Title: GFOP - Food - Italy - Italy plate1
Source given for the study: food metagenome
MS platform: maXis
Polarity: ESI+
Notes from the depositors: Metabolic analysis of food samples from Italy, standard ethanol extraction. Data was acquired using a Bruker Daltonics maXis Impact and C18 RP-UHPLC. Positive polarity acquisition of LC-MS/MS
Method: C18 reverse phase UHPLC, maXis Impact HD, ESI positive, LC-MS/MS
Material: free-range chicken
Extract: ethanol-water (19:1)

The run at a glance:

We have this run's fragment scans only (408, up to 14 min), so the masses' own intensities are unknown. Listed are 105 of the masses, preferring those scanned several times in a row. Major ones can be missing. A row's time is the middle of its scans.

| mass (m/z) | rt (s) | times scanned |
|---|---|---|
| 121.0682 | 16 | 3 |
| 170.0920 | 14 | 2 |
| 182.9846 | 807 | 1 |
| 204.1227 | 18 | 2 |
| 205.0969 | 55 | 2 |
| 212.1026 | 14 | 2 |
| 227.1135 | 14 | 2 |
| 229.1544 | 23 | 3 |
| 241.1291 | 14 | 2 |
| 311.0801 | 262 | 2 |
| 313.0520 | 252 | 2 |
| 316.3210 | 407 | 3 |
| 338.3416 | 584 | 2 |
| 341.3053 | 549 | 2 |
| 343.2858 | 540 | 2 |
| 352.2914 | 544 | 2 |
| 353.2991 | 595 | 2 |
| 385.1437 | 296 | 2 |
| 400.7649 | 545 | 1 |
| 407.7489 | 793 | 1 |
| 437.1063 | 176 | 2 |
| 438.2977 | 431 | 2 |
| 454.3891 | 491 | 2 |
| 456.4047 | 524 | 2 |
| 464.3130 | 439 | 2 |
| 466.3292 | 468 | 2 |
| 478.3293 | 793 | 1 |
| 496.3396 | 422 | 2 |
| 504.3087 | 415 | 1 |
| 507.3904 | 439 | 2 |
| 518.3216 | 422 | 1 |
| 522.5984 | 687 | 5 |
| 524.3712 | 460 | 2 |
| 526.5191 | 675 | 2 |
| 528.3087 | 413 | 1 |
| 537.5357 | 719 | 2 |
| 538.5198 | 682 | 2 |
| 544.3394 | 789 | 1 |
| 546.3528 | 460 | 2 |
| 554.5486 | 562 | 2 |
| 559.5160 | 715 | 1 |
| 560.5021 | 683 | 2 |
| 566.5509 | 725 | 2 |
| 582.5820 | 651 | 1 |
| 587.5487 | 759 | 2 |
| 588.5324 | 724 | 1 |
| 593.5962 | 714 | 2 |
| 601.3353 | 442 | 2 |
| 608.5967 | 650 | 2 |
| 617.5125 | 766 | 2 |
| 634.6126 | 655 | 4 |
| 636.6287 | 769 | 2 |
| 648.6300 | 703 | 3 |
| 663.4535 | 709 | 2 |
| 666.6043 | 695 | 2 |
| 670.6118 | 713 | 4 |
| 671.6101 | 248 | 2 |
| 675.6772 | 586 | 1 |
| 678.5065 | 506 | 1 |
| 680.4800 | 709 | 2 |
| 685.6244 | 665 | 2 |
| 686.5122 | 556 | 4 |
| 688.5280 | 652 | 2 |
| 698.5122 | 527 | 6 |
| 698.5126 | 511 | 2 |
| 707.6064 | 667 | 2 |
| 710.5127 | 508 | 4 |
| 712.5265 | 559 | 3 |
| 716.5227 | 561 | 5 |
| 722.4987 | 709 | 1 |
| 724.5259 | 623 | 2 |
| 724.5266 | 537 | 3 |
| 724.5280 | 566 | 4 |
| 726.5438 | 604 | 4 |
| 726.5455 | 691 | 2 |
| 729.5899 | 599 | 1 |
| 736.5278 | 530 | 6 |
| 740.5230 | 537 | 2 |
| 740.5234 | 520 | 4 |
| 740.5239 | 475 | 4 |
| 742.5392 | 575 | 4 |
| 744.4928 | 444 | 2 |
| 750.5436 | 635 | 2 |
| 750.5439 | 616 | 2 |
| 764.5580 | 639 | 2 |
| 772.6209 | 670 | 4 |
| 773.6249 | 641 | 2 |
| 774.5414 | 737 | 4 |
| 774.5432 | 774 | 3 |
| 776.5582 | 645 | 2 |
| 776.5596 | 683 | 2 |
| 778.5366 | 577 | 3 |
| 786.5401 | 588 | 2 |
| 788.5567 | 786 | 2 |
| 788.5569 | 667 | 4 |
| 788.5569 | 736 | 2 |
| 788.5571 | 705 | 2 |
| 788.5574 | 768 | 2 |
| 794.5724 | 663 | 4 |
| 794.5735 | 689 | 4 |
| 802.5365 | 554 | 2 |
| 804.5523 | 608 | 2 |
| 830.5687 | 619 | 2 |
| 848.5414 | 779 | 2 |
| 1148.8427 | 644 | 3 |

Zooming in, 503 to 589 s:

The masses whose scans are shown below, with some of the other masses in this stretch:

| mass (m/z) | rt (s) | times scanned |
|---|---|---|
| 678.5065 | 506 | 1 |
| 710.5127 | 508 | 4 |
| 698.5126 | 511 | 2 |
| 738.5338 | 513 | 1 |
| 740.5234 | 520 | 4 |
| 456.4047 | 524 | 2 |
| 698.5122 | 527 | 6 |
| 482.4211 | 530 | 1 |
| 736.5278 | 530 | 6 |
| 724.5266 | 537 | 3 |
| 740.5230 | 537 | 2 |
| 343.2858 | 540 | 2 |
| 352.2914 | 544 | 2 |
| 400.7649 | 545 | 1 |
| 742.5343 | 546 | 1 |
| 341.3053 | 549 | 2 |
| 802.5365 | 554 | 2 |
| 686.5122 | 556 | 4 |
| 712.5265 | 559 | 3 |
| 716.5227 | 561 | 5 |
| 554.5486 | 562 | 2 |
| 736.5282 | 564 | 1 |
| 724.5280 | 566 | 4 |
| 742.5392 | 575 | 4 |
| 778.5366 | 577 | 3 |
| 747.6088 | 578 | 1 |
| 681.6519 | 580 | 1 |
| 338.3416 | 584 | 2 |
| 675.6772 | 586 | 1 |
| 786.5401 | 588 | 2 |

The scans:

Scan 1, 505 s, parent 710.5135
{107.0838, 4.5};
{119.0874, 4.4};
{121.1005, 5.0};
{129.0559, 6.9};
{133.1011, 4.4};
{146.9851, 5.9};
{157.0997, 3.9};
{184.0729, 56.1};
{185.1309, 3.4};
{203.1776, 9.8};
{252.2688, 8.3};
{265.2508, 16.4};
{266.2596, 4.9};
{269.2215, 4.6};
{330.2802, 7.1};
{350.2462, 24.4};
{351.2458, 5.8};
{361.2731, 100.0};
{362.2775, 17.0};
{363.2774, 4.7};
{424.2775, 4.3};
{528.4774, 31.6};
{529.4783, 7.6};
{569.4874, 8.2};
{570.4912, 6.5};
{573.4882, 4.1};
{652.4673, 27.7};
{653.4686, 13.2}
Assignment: The ion is C40H73NO7P+. Estimated probability 0.99. Class: Glycerophospholipids.
Peak assignments: 121.1005 C9H13+; 133.1011 C10H13+; 252.2688 C17H34N+; 361.2731 C23H37O3+; 528.4774 C35H62NO2+ (loss of C5H11O5P); 573.4882 C37H65O4+ (loss of C3H8NO3P); 652.4673 C37H67NO6P+ (loss of C3H6O)

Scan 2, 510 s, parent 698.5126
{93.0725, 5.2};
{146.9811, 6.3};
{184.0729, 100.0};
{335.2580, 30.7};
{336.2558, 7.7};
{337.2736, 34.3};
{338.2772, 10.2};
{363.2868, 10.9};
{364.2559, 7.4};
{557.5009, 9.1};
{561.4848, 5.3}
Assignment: The ion is C39H73NO7P+. Estimated probability 0.97.
Peak assignments: 335.2580 C21H35O3+; 337.2736 C21H37O3+; 561.4848 C36H65O4+ (loss of C3H8NO3P)

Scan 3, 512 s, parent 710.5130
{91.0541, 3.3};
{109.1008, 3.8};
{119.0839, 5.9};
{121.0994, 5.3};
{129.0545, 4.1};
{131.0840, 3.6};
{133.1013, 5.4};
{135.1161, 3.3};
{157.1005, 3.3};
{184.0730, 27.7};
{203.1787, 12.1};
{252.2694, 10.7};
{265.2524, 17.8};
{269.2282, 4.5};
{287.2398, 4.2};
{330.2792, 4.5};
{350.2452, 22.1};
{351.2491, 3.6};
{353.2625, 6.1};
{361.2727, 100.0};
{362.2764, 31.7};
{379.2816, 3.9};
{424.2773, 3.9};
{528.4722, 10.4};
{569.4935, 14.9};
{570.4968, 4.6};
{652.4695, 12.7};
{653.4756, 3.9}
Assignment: The ion is C40H73NO7P+. Estimated probability 0.99. Class: Glycerophospholipids.
Peak assignments: 129.0545 C6H9O3+; 133.1013 C10H13+; 203.1787 C15H23+; 265.2524 C18H33O+; 330.2792 C22H36NO+; 350.2452 C17H37NO4P+; 361.2727 C23H37O3+; 569.4935 C38H65O3+ (loss of C2H8NO4P); 652.4695 C37H67NO6P+ (loss of C3H6O)

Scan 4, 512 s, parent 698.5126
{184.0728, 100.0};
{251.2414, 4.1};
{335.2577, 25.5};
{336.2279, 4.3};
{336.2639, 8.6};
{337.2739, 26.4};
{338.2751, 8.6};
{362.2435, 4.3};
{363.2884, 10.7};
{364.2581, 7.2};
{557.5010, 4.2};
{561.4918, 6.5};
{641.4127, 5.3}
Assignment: The ion is C39H73NO7P+. Estimated probability 0.97.
Peak assignments: 335.2577 C21H35O3+; 336.2279 C16H35NO4P+; 337.2739 C21H37O3+; 362.2435 C18H37NO4P+; 363.2884 C23H39O3+

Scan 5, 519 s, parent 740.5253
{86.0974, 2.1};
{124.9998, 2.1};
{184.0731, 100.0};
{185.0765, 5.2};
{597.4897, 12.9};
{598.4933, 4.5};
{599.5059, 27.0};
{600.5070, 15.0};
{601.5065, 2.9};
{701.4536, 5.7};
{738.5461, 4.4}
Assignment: The ion is C41H75NO8P+. Estimated probability 1.00. Class: Glycerophospholipids.

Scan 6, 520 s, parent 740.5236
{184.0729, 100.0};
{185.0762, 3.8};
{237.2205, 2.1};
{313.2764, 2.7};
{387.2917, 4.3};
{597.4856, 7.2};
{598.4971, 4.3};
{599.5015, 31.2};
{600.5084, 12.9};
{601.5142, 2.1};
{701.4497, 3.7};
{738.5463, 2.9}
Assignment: The ion is C41H75NO8P+. Estimated probability 1.00. Class: Glycerophospholipids.
Peak assignments: 598.4971 C35H69NO4P+ (loss of C6H6O4); 599.5015 C39H67O4+ (loss of C2H8NO4P); 600.5084 C35H71NO4P+ (loss of C6H4O4)

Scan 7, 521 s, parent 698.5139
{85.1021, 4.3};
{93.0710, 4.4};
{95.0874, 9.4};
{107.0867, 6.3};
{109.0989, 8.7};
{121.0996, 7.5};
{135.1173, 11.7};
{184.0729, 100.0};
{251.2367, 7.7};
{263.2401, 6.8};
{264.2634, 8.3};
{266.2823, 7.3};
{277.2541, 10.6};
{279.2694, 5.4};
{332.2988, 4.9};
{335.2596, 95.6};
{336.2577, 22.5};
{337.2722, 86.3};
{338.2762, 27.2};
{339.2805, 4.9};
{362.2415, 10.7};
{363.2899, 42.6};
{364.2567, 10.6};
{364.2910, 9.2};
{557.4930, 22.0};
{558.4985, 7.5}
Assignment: The ion is C39H73NO7P+. Estimated probability 0.97. Class: Glycerophospholipids.
Peak assignments: 135.1173 C10H15+; 251.2367 C17H31O+; 335.2596 C24H33N+•; 337.2722 C21H37O3+; 363.2899 C23H39O3+; 557.4930 C37H65O3+ (loss of C2H8NO4P)

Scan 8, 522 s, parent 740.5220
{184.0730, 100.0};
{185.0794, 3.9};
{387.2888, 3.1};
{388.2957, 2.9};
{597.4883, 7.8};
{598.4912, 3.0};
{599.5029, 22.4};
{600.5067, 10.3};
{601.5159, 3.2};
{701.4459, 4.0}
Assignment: The ion is C41H75NO8P+. Estimated probability 1.00.
Peak assignments: 597.4883 C39H65O4+; 599.5029 C39H67O4+ (loss of C2H8NO4P)

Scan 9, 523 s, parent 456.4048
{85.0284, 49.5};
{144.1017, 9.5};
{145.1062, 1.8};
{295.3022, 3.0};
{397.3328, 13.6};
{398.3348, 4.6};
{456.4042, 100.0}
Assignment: Level 3: CAR 20:0 | C27H53NO4 | [M+H]+.
Peak assignments: 85.0284 C4H5O2+; 144.1017 C7H14NO2+; 456.4042 C27H54NO4+ (precursor)

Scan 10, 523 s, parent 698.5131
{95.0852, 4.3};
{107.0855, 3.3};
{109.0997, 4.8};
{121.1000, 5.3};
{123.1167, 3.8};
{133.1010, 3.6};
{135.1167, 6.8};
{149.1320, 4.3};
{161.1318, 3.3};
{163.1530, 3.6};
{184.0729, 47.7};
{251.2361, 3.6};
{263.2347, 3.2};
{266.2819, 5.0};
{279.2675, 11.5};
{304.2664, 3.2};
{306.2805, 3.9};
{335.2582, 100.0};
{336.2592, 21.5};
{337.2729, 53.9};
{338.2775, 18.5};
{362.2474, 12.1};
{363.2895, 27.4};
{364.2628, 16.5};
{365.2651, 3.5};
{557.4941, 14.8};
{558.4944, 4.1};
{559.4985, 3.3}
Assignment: The ion is C39H73NO7P+. Estimated probability 0.97. Class: Glycerophospholipids.
Peak assignments: 95.0852 C7H11+; 121.1000 C9H13+; 135.1167 C10H15+; 149.1320 C11H17+; 279.2675 C19H35O+; 335.2582 C21H35O3+; 337.2729 C21H37O3+; 362.2474 C25H32NO+; 363.2895 C23H39O3+; 364.2628 C25H34NO+; 557.4941 C37H65O3+ (loss of C2H8NO4P)

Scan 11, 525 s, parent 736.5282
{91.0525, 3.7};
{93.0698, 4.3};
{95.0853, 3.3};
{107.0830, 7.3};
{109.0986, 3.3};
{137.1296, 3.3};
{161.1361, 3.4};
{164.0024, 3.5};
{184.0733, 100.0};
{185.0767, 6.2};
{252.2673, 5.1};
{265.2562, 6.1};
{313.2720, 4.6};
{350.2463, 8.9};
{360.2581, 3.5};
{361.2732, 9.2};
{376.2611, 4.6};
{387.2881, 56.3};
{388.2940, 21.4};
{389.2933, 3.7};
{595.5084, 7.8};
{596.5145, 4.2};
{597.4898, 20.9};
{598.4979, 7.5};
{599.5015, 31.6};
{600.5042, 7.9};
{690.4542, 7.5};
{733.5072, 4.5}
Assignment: The ion is C42H75NO7P+. Estimated probability 0.95. Class: Glycerophospholipids.
Peak assignments: 93.0698 C7H9+; 252.2673 C17H34N+; 313.2720 C19H37O3+; 361.2732 C23H37O3+; 387.2881 C25H39O3+; 595.5084 C40H67O3+ (loss of C2H8NO4P); 596.5145 C36H71NO3P+ (loss of C6H4O4); 599.5015 C39H67O4+ (loss of C3H8NO3P)

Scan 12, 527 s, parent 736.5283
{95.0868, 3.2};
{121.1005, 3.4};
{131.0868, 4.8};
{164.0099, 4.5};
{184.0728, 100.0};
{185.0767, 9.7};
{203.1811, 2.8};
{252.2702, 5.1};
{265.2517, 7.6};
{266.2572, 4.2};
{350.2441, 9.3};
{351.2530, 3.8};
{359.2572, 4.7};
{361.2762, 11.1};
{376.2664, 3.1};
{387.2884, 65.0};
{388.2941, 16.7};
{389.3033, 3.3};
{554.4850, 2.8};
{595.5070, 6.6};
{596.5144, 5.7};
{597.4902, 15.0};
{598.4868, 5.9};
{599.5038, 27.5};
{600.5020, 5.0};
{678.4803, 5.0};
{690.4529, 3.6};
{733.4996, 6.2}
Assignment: The ion is C42H75NO7P+. Estimated probability 0.95.
Peak assignments: 164.0099 C4H7NO4P+; 265.2517 C18H33O+; 350.2441 C17H37NO4P+; 359.2572 C23H35O3+; 361.2762 C26H35N+•; 387.2884 C25H39O3+; 595.5070 C40H67O3+ (loss of C2H8NO4P); 596.5144 C36H71NO3P+ (loss of C6H4O4); 599.5038 C39H67O4+ (loss of C3H8NO3P)

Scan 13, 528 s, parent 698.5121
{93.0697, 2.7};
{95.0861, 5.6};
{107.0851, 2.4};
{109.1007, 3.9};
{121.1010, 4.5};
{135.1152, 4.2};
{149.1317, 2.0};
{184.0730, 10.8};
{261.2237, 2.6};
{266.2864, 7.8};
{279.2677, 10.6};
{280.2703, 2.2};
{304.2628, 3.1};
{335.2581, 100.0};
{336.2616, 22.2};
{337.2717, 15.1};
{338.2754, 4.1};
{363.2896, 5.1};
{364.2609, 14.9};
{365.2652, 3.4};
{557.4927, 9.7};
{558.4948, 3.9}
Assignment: The ion is C39H73NO7P+. Estimated probability 0.97. Class: Glycerophospholipids.
Peak assignments: 95.0861 C7H11+; 121.1010 C9H13+; 279.2677 C19H35O+; 335.2581 C21H35O3+; 337.2717 C21H37O3+; 363.2896 C23H39O3+; 364.2609 C18H39NO4P+; 557.4927 C37H65O3+ (loss of C2H8NO4P)

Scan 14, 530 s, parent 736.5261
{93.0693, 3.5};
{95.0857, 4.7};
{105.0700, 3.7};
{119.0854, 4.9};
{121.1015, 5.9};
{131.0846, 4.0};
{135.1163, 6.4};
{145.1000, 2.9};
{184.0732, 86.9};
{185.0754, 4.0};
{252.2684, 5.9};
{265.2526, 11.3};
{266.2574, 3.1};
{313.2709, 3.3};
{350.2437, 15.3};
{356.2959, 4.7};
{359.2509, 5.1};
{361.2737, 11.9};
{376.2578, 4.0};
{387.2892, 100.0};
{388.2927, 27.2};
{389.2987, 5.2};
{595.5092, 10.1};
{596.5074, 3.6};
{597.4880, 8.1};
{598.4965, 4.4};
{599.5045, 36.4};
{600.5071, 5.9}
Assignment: The ion is C42H75NO7P+. Estimated probability 0.95. Class: Glycerophospholipids.
Peak assignments: 95.0857 C7H11+; 119.0854 C9H11+; 121.1015 C9H13+; 131.0846 C10H11+; 135.1163 C10H15+; 252.2684 C17H34N+; 265.2526 C18H33O+; 350.2437 C17H37NO4P+; 361.2737 C23H37O3+; 387.2892 C25H39O3+; 595.5092 C40H67O3+ (loss of C2H8NO4P); 597.4880 C39H65O4+ (loss of C3H10NO3P); 598.4965 C35H69NO4P+ (loss of C7H6O3); 599.5045 C39H67O4+ (loss of C3H8NO3P)

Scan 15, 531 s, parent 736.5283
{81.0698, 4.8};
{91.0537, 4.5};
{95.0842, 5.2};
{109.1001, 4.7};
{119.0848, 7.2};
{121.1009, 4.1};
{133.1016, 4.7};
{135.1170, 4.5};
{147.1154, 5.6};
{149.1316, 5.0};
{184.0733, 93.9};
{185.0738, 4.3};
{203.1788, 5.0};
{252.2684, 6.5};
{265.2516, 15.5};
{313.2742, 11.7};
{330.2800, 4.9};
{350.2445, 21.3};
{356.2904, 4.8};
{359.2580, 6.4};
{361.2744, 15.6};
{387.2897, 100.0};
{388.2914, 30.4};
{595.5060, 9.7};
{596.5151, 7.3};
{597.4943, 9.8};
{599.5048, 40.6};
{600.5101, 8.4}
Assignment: The ion is C42H75NO7P+. Estimated probability 0.95. Class: Glycerophospholipids.
Peak assignments: 81.0698 C6H9+; 91.0537 C7H7+; 109.1001 C8H13+; 119.0848 C9H11+; 121.1009 C9H13+; 133.1016 C10H13+; 135.1170 C10H15+; 149.1316 C11H17+; 203.1788 C15H23+; 252.2684 C17H34N+; 265.2516 C18H33O+; 313.2742 C19H37O3+; 330.2800 C22H36NO+; 350.2445 C17H37NO4P+; 359.2580 C23H35O3+; 361.2744 C23H37O3+; 387.2897 C25H39O3+; 596.5151 C36H71NO3P+ (loss of C6H4O4); 599.5048 C39H67O4+ (loss of C3H8NO3P)

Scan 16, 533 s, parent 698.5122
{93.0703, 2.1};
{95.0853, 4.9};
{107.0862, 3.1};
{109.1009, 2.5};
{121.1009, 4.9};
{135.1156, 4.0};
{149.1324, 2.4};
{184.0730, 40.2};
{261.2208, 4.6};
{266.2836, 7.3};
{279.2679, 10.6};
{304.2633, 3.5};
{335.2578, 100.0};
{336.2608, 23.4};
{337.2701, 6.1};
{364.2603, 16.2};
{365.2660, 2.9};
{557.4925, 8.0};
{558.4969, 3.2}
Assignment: The ion is C39H73NO7P+. Estimated probability 0.97. Class: Glycerophospholipids.
Peak assignments: 95.0853 C7H11+; 121.1009 C9H13+; 261.2208 C18H29O+; 266.2836 C18H36N+; 279.2679 C19H35O+; 335.2578 C21H35O3+; 364.2603 C18H39NO4P+; 557.4925 C37H65O3+ (loss of C2H8NO4P)

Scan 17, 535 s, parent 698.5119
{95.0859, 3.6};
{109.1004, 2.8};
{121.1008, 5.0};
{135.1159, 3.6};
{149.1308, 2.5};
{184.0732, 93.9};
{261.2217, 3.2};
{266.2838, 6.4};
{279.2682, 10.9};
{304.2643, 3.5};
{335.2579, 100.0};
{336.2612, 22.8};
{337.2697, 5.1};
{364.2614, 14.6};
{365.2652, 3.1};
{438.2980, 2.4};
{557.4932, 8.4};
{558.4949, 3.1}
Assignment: The ion is C39H73NO7P+. Estimated probability 0.97. Class: Glycerophospholipids.
Peak assignments: 121.1008 C9H13+; 266.2838 C18H36N+; 279.2682 C19H35O+; 335.2579 C21H35O3+; 557.4932 C37H65O3+ (loss of C2H8NO4P)

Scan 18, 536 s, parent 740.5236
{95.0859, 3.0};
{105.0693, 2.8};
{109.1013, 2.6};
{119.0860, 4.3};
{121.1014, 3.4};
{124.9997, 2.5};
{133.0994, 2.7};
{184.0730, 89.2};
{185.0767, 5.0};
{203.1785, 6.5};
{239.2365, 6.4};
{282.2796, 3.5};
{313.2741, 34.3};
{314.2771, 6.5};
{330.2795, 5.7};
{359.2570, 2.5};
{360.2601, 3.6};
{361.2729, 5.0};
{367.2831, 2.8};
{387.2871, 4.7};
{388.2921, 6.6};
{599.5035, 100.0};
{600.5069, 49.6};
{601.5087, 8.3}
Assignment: The ion is C41H75NO8P+. Estimated probability 1.00. Class: Glycerophospholipids.
Peak assignments: 119.0860 C9H11+; 203.1785 C15H23+; 239.2365 C16H31O+; 313.2741 C19H37O3+; 330.2795 C22H36NO+; 361.2729 C23H37O3+; 387.2871 C25H39O3+; 599.5035 C39H67O4+ (loss of C2H8NO4P)

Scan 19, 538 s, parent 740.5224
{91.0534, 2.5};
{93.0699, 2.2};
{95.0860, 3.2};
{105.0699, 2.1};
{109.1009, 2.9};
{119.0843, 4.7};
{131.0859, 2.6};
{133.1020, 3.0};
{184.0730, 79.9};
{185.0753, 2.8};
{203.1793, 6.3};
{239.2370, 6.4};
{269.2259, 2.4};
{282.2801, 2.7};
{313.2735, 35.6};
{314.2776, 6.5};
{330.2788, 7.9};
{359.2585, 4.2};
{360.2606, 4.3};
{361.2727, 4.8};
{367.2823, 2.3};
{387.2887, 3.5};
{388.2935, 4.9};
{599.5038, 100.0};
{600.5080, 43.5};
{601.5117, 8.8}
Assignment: The ion is C41H75NO8P+. Estimated probability 1.00. Class: Glycerophospholipids.
Peak assignments: 119.0843 C9H11+; 203.1793 C15H23+; 239.2370 C16H31O+; 313.2735 C19H37O3+; 330.2788 C22H36NO+; 359.2585 C23H35O3+; 361.2727 C23H37O3+; 599.5038 C39H67O4+ (loss of C2H8NO4P)

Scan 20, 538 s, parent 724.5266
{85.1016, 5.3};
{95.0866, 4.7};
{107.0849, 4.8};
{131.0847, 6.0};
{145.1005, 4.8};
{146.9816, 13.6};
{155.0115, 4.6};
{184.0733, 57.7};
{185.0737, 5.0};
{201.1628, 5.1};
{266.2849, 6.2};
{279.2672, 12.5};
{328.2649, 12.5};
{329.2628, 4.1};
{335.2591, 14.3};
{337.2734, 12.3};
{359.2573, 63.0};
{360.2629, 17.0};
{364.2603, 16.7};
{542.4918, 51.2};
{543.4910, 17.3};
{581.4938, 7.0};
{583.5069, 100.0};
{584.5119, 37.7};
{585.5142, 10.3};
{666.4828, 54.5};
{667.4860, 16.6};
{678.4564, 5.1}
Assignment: The ion is C41H75NO7P+. Estimated probability 0.93. Class: Glycerophospholipids.
Peak assignments: 85.1016 C6H13+; 107.0849 C8H11+; 131.0847 C10H11+; 145.1005 C11H13+; 201.1628 C15H21+; 266.2849 C18H36N+; 279.2672 C19H35O+; 337.2734 C21H37O3+; 359.2573 C23H35O3+; 364.2603 C18H39NO4P+; 542.4918 C36H64NO2+ (loss of C5H11O5P); 581.4938 C39H65O3+; 583.5069 C39H67O3+ (loss of C2H8NO4P); 666.4828 C38H69NO6P+ (loss of C3H6O)

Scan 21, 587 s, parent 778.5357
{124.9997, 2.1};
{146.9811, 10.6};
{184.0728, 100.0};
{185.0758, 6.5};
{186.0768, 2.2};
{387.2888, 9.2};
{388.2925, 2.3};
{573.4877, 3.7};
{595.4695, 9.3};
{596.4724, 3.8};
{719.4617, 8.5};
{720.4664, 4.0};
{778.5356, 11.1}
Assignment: [M+H]+ of PC 36:6, C44H76NO8P. Estimated probability 0.98.
Peak assignments: 387.2888 C25H39O3+; 719.4617 C41H68O8P+ (loss of C3H9N); 778.5356 C44H77NO8P+ (precursor)

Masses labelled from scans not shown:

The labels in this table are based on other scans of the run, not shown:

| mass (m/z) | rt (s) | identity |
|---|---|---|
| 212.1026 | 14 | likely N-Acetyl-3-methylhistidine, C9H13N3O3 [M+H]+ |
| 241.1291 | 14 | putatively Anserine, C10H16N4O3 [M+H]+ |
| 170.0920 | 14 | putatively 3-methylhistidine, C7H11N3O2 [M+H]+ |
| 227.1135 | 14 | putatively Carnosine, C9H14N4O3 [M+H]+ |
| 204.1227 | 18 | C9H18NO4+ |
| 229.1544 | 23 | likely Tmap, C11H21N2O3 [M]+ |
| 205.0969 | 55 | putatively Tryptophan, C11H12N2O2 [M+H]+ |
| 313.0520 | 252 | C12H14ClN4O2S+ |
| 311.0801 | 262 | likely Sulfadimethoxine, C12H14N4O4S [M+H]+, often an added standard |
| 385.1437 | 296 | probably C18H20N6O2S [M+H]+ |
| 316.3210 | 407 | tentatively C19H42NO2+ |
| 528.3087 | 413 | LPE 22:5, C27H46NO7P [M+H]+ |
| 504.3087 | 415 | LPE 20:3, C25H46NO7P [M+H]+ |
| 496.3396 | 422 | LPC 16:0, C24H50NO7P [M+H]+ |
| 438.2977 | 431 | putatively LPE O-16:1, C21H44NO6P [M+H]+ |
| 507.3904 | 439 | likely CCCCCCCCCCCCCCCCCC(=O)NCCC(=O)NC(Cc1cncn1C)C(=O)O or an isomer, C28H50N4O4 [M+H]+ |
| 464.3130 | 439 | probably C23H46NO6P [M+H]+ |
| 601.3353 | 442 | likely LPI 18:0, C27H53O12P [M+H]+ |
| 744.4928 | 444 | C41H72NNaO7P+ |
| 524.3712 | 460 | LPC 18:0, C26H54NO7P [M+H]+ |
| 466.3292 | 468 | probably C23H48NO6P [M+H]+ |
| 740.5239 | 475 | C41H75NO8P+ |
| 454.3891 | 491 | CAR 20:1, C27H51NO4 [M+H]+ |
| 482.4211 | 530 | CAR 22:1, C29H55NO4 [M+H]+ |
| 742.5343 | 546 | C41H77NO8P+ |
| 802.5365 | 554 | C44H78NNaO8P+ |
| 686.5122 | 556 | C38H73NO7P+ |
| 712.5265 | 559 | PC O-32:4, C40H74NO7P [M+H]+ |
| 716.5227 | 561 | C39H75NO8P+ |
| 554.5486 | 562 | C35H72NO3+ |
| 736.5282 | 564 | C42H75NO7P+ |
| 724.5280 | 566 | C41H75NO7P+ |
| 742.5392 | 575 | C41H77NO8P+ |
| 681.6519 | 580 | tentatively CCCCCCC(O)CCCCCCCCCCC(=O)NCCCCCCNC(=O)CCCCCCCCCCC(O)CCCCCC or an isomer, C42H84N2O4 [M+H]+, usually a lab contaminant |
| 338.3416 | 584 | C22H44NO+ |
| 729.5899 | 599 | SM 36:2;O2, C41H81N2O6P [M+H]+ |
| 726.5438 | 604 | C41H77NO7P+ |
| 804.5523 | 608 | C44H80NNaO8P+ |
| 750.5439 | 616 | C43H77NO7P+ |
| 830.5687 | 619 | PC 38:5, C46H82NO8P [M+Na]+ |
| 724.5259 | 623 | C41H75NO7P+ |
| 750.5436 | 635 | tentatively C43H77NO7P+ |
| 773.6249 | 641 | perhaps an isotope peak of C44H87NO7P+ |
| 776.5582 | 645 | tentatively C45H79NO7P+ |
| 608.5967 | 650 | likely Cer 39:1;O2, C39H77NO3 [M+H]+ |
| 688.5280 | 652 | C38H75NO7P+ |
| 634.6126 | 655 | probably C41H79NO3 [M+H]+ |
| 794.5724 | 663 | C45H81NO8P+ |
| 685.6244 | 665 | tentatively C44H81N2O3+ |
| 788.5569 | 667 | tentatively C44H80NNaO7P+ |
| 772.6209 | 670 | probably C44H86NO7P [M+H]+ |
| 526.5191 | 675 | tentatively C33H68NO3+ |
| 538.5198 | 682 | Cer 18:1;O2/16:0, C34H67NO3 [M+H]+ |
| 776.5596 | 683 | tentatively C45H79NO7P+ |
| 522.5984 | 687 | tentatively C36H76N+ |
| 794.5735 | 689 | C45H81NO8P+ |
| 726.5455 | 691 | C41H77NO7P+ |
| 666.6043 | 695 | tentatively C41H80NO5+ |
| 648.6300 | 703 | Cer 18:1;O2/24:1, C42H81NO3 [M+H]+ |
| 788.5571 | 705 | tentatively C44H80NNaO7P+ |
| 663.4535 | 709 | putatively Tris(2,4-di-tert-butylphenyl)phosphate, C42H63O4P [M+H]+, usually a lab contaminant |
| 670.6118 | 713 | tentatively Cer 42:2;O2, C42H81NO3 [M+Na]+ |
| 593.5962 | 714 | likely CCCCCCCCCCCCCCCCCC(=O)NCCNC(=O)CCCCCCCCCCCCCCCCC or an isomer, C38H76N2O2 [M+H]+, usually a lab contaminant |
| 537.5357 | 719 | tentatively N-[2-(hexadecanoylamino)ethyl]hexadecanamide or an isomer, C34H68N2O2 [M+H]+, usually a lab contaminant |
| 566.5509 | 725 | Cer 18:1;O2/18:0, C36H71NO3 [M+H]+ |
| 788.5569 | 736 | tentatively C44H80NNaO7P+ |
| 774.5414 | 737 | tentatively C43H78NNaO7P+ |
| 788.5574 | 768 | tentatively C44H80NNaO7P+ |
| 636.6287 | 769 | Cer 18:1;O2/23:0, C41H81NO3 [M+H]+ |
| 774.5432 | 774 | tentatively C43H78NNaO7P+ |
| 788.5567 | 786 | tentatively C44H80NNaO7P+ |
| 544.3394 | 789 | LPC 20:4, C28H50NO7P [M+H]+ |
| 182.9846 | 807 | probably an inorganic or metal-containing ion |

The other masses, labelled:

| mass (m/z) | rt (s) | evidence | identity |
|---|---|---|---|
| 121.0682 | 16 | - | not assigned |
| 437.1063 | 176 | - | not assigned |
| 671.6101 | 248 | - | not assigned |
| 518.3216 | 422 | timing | probably [M+Na]+ of the molecule that gives 496.3396 (LPC 16:0) |
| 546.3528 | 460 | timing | probably [M+Na]+ of the molecule that gives 524.3712 (LPC 18:0) |
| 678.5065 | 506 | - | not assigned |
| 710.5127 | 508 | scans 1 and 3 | C40H73NO7P+ |
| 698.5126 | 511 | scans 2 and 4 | C39H73NO7P+ |
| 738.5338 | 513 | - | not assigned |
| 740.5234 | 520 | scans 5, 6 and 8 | C41H75NO8P+ |
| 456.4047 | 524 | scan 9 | CAR 20:0, C27H53NO4 [M+H]+ |
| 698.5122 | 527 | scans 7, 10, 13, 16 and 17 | C39H73NO7P+ |
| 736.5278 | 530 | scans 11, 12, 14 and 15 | C42H75NO7P+ |
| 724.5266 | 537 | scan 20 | C41H75NO7P+ |
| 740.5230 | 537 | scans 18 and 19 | C41H75NO8P+ |
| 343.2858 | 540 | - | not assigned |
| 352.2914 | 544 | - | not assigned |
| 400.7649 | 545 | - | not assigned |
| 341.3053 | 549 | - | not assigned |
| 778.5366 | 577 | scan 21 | PC 36:6, C44H76NO8P [M+H]+ |
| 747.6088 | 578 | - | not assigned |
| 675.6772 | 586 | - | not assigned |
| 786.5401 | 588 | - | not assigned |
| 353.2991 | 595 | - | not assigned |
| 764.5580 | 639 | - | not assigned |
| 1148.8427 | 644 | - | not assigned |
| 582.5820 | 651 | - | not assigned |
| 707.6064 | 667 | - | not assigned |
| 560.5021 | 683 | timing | probably [M+Na]+ of the molecule that gives 538.5198 (Cer 18:1;O2/16:0) |
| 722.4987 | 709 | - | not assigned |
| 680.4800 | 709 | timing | probably [M+NH4]+ of the molecule that gives 663.4535 (putatively Tris(2,4-di-tert-butylphenyl)phosphate), usually a lab contaminant |
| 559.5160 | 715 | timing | probably [M+Na]+ of the molecule that gives 537.5357 (tentatively N-[2-(hexadecanoylamino)ethyl]hexadecanamide or an isomer), usually a lab contaminant |
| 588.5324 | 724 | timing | probably [M+Na]+ of the molecule that gives 566.5509 (Cer 18:1;O2/18:0) |
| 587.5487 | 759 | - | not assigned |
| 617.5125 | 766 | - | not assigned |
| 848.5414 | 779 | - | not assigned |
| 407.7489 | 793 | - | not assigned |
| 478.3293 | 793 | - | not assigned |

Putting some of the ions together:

- At 422 s, 2 masses probably come from one molecule, LPC 16:0 (C24H50NO7P): 496.3396 [M+H]+ and 518.3216 [M+Na]+.
- At 460 s, 2 masses probably come from one molecule, LPC 18:0 (C26H54NO7P): 524.3712 [M+H]+ and 546.3528 [M+Na]+.
- At 682 s, 2 masses probably come from one molecule, Cer 18:1;O2/16:0 (C34H67NO3): 538.5198 [M+H]+ and 560.5021 [M+Na]+.
- At 709 s, 2 masses probably come from one molecule, putatively Tris(2,4-di-tert-butylphenyl)phosphate (C42H63O4P), usually a lab contaminant: 663.4535 [M+H]+ and 680.4800 [M+NH4]+.
- At 719 s, 2 masses probably come from one molecule, tentatively N-[2-(hexadecanoylamino)ethyl]hexadecanamide or an isomer (C34H68N2O2), usually a lab contaminant: 537.5357 [M+H]+ and 559.5160 [M+Na]+.
- At 725 s, 2 masses probably come from one molecule, Cer 18:1;O2/18:0 (C36H71NO3): 566.5509 [M+H]+ and 588.5324 [M+Na]+.